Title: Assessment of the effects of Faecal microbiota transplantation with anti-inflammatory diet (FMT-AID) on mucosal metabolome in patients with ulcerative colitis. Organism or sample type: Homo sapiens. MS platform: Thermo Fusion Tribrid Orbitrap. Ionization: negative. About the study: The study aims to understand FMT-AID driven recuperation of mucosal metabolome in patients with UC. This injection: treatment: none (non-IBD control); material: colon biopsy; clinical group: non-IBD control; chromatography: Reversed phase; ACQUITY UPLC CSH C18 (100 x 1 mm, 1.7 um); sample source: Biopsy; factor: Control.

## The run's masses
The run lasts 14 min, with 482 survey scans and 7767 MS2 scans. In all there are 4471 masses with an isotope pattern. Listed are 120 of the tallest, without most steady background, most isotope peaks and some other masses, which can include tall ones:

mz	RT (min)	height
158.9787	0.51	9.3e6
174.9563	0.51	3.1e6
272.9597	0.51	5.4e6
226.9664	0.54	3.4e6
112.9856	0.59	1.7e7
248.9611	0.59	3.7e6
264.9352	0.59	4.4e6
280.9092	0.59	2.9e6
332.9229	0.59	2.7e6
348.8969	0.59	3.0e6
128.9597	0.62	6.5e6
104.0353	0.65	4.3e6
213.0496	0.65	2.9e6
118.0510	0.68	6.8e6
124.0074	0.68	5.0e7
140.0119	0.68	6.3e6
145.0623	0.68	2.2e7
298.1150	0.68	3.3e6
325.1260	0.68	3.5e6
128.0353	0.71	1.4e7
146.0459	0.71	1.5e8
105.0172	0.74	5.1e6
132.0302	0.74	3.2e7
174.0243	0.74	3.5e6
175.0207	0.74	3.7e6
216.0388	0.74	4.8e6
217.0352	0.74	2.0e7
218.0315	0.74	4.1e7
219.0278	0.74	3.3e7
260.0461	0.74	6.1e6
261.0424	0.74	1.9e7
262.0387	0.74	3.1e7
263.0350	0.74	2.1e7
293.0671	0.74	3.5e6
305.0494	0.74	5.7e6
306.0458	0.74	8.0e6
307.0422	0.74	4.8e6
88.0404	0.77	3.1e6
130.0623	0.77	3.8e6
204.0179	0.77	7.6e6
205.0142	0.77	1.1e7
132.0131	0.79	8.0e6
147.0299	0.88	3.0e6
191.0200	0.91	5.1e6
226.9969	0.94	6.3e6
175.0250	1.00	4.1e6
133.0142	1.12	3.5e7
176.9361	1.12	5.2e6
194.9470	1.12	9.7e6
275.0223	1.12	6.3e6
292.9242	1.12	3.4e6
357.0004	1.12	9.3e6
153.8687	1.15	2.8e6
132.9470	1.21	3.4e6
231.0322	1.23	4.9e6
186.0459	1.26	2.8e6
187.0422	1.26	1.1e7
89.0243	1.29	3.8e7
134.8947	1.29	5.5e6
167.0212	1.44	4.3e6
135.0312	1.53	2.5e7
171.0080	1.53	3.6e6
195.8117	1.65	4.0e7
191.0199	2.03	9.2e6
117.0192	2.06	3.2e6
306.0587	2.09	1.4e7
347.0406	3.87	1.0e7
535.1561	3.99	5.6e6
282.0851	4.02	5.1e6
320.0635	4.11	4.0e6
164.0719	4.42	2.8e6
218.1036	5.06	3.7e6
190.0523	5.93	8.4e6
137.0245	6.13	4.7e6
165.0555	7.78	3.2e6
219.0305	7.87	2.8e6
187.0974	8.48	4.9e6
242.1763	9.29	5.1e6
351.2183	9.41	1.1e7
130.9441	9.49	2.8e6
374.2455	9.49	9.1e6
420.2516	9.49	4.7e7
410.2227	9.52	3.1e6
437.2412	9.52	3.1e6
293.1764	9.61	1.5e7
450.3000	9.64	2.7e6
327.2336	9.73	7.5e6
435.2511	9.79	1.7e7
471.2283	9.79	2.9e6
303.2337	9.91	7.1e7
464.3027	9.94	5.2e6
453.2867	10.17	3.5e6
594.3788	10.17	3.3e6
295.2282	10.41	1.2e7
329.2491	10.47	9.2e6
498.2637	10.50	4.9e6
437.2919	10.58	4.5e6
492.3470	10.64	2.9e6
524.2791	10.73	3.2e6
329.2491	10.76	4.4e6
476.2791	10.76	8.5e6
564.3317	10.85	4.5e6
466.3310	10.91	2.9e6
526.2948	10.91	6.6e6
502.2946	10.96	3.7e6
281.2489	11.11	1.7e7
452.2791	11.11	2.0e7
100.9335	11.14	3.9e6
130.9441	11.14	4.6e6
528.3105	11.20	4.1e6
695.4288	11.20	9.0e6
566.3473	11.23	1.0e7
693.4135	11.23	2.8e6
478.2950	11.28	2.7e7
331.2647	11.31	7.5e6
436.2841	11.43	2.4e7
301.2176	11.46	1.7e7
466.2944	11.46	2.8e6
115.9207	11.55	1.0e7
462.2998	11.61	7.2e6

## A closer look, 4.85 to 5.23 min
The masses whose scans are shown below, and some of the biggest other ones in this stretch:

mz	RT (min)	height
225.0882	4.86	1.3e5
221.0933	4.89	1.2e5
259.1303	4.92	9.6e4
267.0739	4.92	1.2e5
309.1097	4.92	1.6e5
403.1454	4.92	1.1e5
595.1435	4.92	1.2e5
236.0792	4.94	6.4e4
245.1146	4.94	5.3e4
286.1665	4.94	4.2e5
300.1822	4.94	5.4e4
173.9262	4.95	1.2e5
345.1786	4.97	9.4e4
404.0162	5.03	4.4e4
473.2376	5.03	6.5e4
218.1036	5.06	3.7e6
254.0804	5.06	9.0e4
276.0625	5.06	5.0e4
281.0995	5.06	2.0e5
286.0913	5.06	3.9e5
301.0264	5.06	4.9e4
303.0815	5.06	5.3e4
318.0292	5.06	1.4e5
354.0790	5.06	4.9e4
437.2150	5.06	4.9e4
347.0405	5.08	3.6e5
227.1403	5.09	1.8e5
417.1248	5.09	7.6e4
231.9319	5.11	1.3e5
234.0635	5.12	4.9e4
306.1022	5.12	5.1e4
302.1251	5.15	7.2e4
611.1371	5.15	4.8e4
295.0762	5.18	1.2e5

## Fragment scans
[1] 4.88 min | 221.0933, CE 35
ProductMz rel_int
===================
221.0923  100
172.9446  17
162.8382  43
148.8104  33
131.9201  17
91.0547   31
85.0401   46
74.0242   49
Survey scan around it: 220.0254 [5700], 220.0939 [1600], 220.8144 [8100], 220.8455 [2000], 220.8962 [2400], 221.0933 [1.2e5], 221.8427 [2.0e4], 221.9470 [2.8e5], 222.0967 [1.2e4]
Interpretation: [M-H]- of C11H14N2O3; a weak lead is Glycyl-phenylalanine, NCC(=O)NC(Cc1ccccc1)C(=O)O or something close to it. (p = 0.52).
Fragment ions: 221.0923 = C11H13N2O3- (precursor); 91.0547 = C7H7-; 85.0401 = C3H5N2O-; 74.0242 = C2H4NO2-

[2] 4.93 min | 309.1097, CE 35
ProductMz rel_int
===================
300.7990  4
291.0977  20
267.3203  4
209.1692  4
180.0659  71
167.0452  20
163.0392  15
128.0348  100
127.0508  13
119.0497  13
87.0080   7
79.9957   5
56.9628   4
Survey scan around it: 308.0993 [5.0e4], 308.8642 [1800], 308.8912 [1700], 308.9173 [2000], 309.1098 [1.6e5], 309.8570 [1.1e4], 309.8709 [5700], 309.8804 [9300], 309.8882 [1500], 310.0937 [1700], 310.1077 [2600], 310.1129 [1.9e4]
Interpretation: [M-H]- of Glutamyltyrosine (C14H18N2O6); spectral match. NC(CCC(=O)NC(Cc1ccc(O)cc1)C(=O)O)C(=O)O.
Fragment ions: 291.0977 = C14H15N2O5-; 180.0659 = C9H10NO3- from *NC(Cc1ccc(O)cc1)C(=O)O; 167.0452 = C7H7N2O3-; 163.0392 = C9H7O3- from *C(Cc1ccc(O)cc1)C(=O)O; 128.0348 = C5H6NO3- from *C(=O)CCC(N)C(=O)O; 127.0508 = C5H7N2O2-; 119.0497 = C8H7O-

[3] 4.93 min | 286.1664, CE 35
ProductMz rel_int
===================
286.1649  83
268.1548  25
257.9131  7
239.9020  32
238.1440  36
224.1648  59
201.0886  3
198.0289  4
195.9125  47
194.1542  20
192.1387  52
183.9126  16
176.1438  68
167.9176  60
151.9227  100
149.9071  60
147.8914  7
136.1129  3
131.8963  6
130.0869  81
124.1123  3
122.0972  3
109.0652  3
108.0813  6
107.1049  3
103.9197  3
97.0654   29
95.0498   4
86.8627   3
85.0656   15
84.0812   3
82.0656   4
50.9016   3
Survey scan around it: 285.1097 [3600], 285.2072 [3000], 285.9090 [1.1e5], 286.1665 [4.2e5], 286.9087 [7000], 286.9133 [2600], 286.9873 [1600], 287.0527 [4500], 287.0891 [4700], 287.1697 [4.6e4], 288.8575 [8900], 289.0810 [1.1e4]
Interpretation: Tentative composition C14H24NO5-. (p = 0.60).
Fragment ions: 286.1649 = C14H24NO5- (precursor); 268.1548 = C14H22NO4-; 238.1440 = C13H20NO3-; 224.1648 = C13H22NO2-; 194.1542 = C12H20NO-; 192.1387 = C12H18NO-; 176.1438 = C12H18N-; 130.0869 = C6H12NO2-; 108.0813 = C7H10N-; 97.0654 = C6H9O-; 85.0656 = C5H9O-

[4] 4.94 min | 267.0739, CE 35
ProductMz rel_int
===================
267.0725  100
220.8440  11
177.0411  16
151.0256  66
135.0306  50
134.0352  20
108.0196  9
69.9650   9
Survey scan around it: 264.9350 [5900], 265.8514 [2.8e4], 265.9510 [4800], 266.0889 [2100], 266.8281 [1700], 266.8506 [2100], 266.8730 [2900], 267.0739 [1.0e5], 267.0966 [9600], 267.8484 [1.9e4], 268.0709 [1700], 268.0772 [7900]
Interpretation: Likely formula C10H12N4O5 ([M-H]-, ion C10H11N4O5-). (p = 0.99). Likely class: Purine nucleosides.
Fragment ions: 267.0725 = C10H11N4O5- (precursor); 177.0411 = C7H5N4O2-; 151.0256 = C5H3N4O2-; 135.0306 = C5H3N4O-; 134.0352 = C6H4N3O-; 108.0196 = C4H2N3O-
Candidates for C10H12N4O5 [M-H]-, with the chance of each: O=c1[nH]c(=O)n(C2CC(O)C(CO)O2)c2nc[nH]c12: 0.08; O=c1[nH]c(=O)c2ncn(C3CC(O)C(CO)O3)c2[nH]1: 0.06; O=c1c2ncn(C3CC(O)C(CO)O3)c2ncn1O: 0.05; xanthosine, O=c1nc(O)c2c(ncn2C2CC(O)C(CO)O2)[nH]1: 0.03; something else: 0.78

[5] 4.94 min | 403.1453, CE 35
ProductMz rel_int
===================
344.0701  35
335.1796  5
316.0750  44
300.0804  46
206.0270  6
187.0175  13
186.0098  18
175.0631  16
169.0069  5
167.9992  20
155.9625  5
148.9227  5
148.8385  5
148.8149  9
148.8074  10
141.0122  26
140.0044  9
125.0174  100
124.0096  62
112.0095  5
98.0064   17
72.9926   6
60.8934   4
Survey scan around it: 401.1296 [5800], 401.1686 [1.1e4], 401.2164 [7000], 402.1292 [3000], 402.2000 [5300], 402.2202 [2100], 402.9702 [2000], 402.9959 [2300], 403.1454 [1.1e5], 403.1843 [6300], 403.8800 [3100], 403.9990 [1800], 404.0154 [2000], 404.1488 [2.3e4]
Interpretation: Tentative composition C19H23N4O4S-. (p = 0.59).
Fragment ions: 344.0701 = C16H14N3O4S-; 316.0750 = C15H14N3O3S-; 300.0804 = C15H14N3O2S-; 206.0270 = C10H8NO2S-; 186.0098 = C6H6N2O3S-•; 175.0631 = C10H9NO2-•; 169.0069 = C6H5N2O2S-; 167.9992 = C6H4N2O2S-•; 141.0122 = C5H5N2OS-; 125.0174 = C5H5N2S-; 124.0096 = C5H4N2S-•; 98.0064 = C4H4NS-; 72.9926 = C2HO3-

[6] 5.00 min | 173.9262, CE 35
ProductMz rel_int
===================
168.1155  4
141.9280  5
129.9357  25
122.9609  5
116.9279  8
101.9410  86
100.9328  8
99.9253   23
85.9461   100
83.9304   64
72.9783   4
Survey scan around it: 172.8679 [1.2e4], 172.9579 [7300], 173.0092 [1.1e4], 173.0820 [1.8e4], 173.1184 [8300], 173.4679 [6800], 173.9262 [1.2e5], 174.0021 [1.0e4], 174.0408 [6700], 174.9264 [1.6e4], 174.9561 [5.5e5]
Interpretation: Likely inorganic or metal-containing ion. (p = 0.80)

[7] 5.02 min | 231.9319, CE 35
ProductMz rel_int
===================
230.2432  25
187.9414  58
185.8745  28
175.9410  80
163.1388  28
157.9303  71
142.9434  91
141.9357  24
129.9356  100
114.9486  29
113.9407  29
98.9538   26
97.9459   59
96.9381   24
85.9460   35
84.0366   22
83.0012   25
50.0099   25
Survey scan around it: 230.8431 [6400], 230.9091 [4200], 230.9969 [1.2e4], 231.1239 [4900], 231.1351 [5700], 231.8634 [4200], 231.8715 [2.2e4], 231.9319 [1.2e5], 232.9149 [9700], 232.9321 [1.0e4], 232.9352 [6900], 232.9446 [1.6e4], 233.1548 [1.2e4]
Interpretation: Likely inorganic or metal-containing ion. (p = 0.80)

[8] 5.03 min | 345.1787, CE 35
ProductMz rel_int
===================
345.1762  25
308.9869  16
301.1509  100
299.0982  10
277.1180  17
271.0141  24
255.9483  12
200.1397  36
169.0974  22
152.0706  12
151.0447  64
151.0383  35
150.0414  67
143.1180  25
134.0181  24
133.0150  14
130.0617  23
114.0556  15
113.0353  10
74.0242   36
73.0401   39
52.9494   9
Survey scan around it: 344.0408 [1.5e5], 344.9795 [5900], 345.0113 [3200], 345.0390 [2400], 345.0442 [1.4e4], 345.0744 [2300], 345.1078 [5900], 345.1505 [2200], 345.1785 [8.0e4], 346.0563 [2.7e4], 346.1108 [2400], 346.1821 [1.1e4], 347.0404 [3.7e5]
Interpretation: Likely formula C14H26N4O6 ([M-H]-, ion C14H25N4O6-). (p = 0.99). Likely class: Polypeptides.
Fragment ions: 345.1762 = C14H25N4O6- (precursor); 301.1509 = C12H21N4O5-; 200.1397 = C9H18N3O2-; 169.0974 = C8H13N2O2-; 152.0706 = C8H10NO2-; 151.0383 = C8H7O3-; 143.1180 = C7H15N2O-; 130.0617 = C4H8N3O2-; 114.0556 = C5H8NO2-; 113.0353 = C4H5N2O2-; 74.0242 = C2H4NO2-; 73.0401 = C2H5N2O-

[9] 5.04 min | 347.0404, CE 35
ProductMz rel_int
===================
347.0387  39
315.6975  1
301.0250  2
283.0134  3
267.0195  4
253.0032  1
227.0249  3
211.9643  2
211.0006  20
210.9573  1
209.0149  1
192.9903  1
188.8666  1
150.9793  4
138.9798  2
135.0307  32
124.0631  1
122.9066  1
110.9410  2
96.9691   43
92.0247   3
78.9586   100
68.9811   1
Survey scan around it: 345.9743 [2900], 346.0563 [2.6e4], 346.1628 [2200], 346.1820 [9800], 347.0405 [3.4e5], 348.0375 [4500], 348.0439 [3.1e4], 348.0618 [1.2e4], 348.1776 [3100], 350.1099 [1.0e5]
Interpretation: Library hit: Inosine-5'-monophosphate; C10H13N4O8P; [M-H]-; O=c1[nH]cnc2c1ncn2C1OC(COP(=O)(O)O)C(O)C1O.
Fragment ions: 347.0387 = C10H12N4O8P- (precursor); 150.9793 = C3H4O5P-; 135.0307 = C5H3N4O- from *n1cnc2c(=O)[nH]cnc21; 96.9691 = H2O4P- dihydrogen phosphate; 78.9586 = O3P- metaphosphate

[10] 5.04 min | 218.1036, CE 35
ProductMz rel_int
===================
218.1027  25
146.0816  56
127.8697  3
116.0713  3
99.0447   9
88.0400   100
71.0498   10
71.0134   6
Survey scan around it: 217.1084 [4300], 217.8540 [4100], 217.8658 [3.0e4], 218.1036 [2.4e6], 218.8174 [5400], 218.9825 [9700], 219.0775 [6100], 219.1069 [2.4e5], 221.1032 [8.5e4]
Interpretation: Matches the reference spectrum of pantothenic acid. Formula C9H17NO5, ion [M-H]-, structure CC(C)(CO)C(O)C(=O)NCCC(=O)O.
Fragment ions: 218.1027 = C9H16NO5- (precursor); 146.0816 = C6H12NO3- from *NC(=O)C(O)C(C)(C)CO; 116.0713 = C5H10NO2-; 99.0447 = C5H7O2-; 88.0400 = C3H6NO2-; 71.0498 = C4H7O- from *C(C)(C)CO; 71.0134 = C3H3O2-

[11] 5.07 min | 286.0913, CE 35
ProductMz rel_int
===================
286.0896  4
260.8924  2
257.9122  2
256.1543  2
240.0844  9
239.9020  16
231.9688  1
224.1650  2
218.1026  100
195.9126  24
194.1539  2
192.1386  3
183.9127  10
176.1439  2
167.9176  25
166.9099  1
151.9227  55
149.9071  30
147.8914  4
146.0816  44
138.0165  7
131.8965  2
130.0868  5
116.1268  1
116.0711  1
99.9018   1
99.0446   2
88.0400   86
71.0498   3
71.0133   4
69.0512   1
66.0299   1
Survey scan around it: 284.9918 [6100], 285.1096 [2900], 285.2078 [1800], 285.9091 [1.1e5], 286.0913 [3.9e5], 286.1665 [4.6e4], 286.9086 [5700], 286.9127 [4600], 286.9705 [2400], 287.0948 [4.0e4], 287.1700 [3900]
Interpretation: Comes out with scan 10, and together they fit one molecule, C9H17NO5, as [M-H]- there and [M-H+HCOONa]- here. So this ion is probably C10H17NNaO7-.
Fragment ions: 286.0896 = C10H17NNaO7- (precursor); 240.0844 = C9H15NNaO5-; 218.1026 = C9H16NO5-; 146.0816 = C6H12NO3-; 138.0165 = C4H5NNaO3-; 130.0868 = C6H12NO2-; 88.0400 = C3H6NO2-; 71.0133 = C3H3O2-

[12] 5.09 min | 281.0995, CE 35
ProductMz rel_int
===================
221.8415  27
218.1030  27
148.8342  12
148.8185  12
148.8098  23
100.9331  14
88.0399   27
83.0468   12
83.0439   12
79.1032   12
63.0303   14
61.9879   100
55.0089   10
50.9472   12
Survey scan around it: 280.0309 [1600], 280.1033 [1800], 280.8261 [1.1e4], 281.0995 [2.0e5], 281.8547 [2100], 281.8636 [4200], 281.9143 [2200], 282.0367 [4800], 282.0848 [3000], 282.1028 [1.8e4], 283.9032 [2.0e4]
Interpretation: Appears at about the same time as scan 10, and the two masses fit one molecule, C9H17NO5, as [M-H]- there and [M+NO3]- here. That would make the ion C9H17N2O8-.

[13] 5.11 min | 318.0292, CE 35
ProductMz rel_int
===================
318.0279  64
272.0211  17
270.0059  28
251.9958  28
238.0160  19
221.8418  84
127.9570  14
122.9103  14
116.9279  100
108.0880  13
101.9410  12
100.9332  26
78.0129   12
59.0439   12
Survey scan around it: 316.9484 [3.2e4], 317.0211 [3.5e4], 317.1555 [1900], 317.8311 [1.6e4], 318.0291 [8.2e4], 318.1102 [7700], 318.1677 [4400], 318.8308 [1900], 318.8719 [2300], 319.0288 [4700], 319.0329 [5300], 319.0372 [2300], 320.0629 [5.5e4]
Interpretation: Likely inorganic or metal-containing ion. A better scan would help confirm this. (p = 0.78)

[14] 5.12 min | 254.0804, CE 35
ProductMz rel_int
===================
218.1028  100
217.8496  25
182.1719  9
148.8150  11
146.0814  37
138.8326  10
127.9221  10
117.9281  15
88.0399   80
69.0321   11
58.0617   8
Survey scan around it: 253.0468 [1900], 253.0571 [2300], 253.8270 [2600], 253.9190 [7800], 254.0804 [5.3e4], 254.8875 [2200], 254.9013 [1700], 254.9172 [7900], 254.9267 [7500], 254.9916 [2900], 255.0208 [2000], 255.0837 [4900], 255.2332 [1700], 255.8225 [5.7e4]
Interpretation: Appears at about the same time as scan 10, and together they fit one molecule, C9H17NO5, as [M-H]- there and [M+Cl]- here. The ion is then C9H17ClNO5-.
Fragment ions: 218.1028 = C9H16NO5-; 146.0814 = C6H12NO3-; 88.0399 = C3H6NO2-

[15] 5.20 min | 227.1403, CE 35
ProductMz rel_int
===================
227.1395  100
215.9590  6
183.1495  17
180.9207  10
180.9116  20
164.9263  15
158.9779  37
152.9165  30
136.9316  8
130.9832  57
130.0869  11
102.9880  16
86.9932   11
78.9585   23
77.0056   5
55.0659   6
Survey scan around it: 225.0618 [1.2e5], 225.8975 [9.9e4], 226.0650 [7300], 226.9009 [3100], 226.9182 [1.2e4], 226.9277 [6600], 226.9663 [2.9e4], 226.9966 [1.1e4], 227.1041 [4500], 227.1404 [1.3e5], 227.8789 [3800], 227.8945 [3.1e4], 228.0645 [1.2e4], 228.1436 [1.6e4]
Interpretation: Likely formula C11H20N2O3 ([M-H]-, ion C11H19N2O3-). Some main peaks are unassigned, so the spectrum may be mixed.

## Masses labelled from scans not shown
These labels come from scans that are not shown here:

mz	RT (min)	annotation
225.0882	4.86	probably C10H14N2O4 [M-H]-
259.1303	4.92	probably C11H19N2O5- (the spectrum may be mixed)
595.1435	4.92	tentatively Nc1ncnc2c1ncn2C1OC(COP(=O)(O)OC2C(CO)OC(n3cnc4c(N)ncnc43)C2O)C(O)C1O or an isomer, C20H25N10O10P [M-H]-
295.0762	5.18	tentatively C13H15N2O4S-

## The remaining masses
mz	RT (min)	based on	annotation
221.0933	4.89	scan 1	tentatively Glycyl-phenylalanine or an isomer, C11H14N2O3 [M-H]-
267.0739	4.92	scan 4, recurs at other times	probably C10H12N4O5 [M-H]- (perhaps background, or a peak's tail)
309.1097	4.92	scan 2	putatively Glutamyltyrosine, C14H18N2O6 [M-H]-
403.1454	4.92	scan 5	tentatively C19H23N4O4S-
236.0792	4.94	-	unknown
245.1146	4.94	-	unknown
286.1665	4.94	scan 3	tentatively C14H24NO5-
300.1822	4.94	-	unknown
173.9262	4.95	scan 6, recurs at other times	probably an inorganic or metal-containing ion (perhaps background, or a peak's tail)
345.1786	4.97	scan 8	probably C14H26N4O6 [M-H]-
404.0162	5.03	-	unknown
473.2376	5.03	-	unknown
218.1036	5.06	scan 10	putatively pantothenic acid, C9H17NO5 [M-H]-
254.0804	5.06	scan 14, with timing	probably [M+Cl]- of the molecule that gives 218.1036 (putatively pantothenic acid)
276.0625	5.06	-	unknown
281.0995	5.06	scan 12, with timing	probably [M+NO3]- of the molecule that gives 218.1036 (putatively pantothenic acid)
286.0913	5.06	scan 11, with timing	probably [M-H+HCOONa]- of the molecule that gives 218.1036 (putatively pantothenic acid)
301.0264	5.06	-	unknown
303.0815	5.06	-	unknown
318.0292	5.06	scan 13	probably an inorganic or metal-containing ion
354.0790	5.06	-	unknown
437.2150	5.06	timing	probably [2M-H]- of the molecule that gives 218.1036 (putatively pantothenic acid)
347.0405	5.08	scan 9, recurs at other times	putatively Inosine-5'-monophosphate, C10H13N4O8P [M-H]- (perhaps background, or a peak's tail)
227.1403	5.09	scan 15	probably C11H20N2O3 [M-H]- (the spectrum may be mixed)
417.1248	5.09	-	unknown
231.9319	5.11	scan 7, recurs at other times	probably an inorganic or metal-containing ion (perhaps background, or a peak's tail)
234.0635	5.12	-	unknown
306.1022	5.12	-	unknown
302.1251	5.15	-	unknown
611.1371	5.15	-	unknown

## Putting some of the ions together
- At 5.06 min, 5 masses probably come from one molecule, putatively pantothenic acid (C9H17NO5): 218.1036 [M-H]-, 254.0804 [M+Cl]-, 281.0995 [M+NO3]-, 286.0913 [M-H+HCOONa]- and 437.2150 [2M-H]-.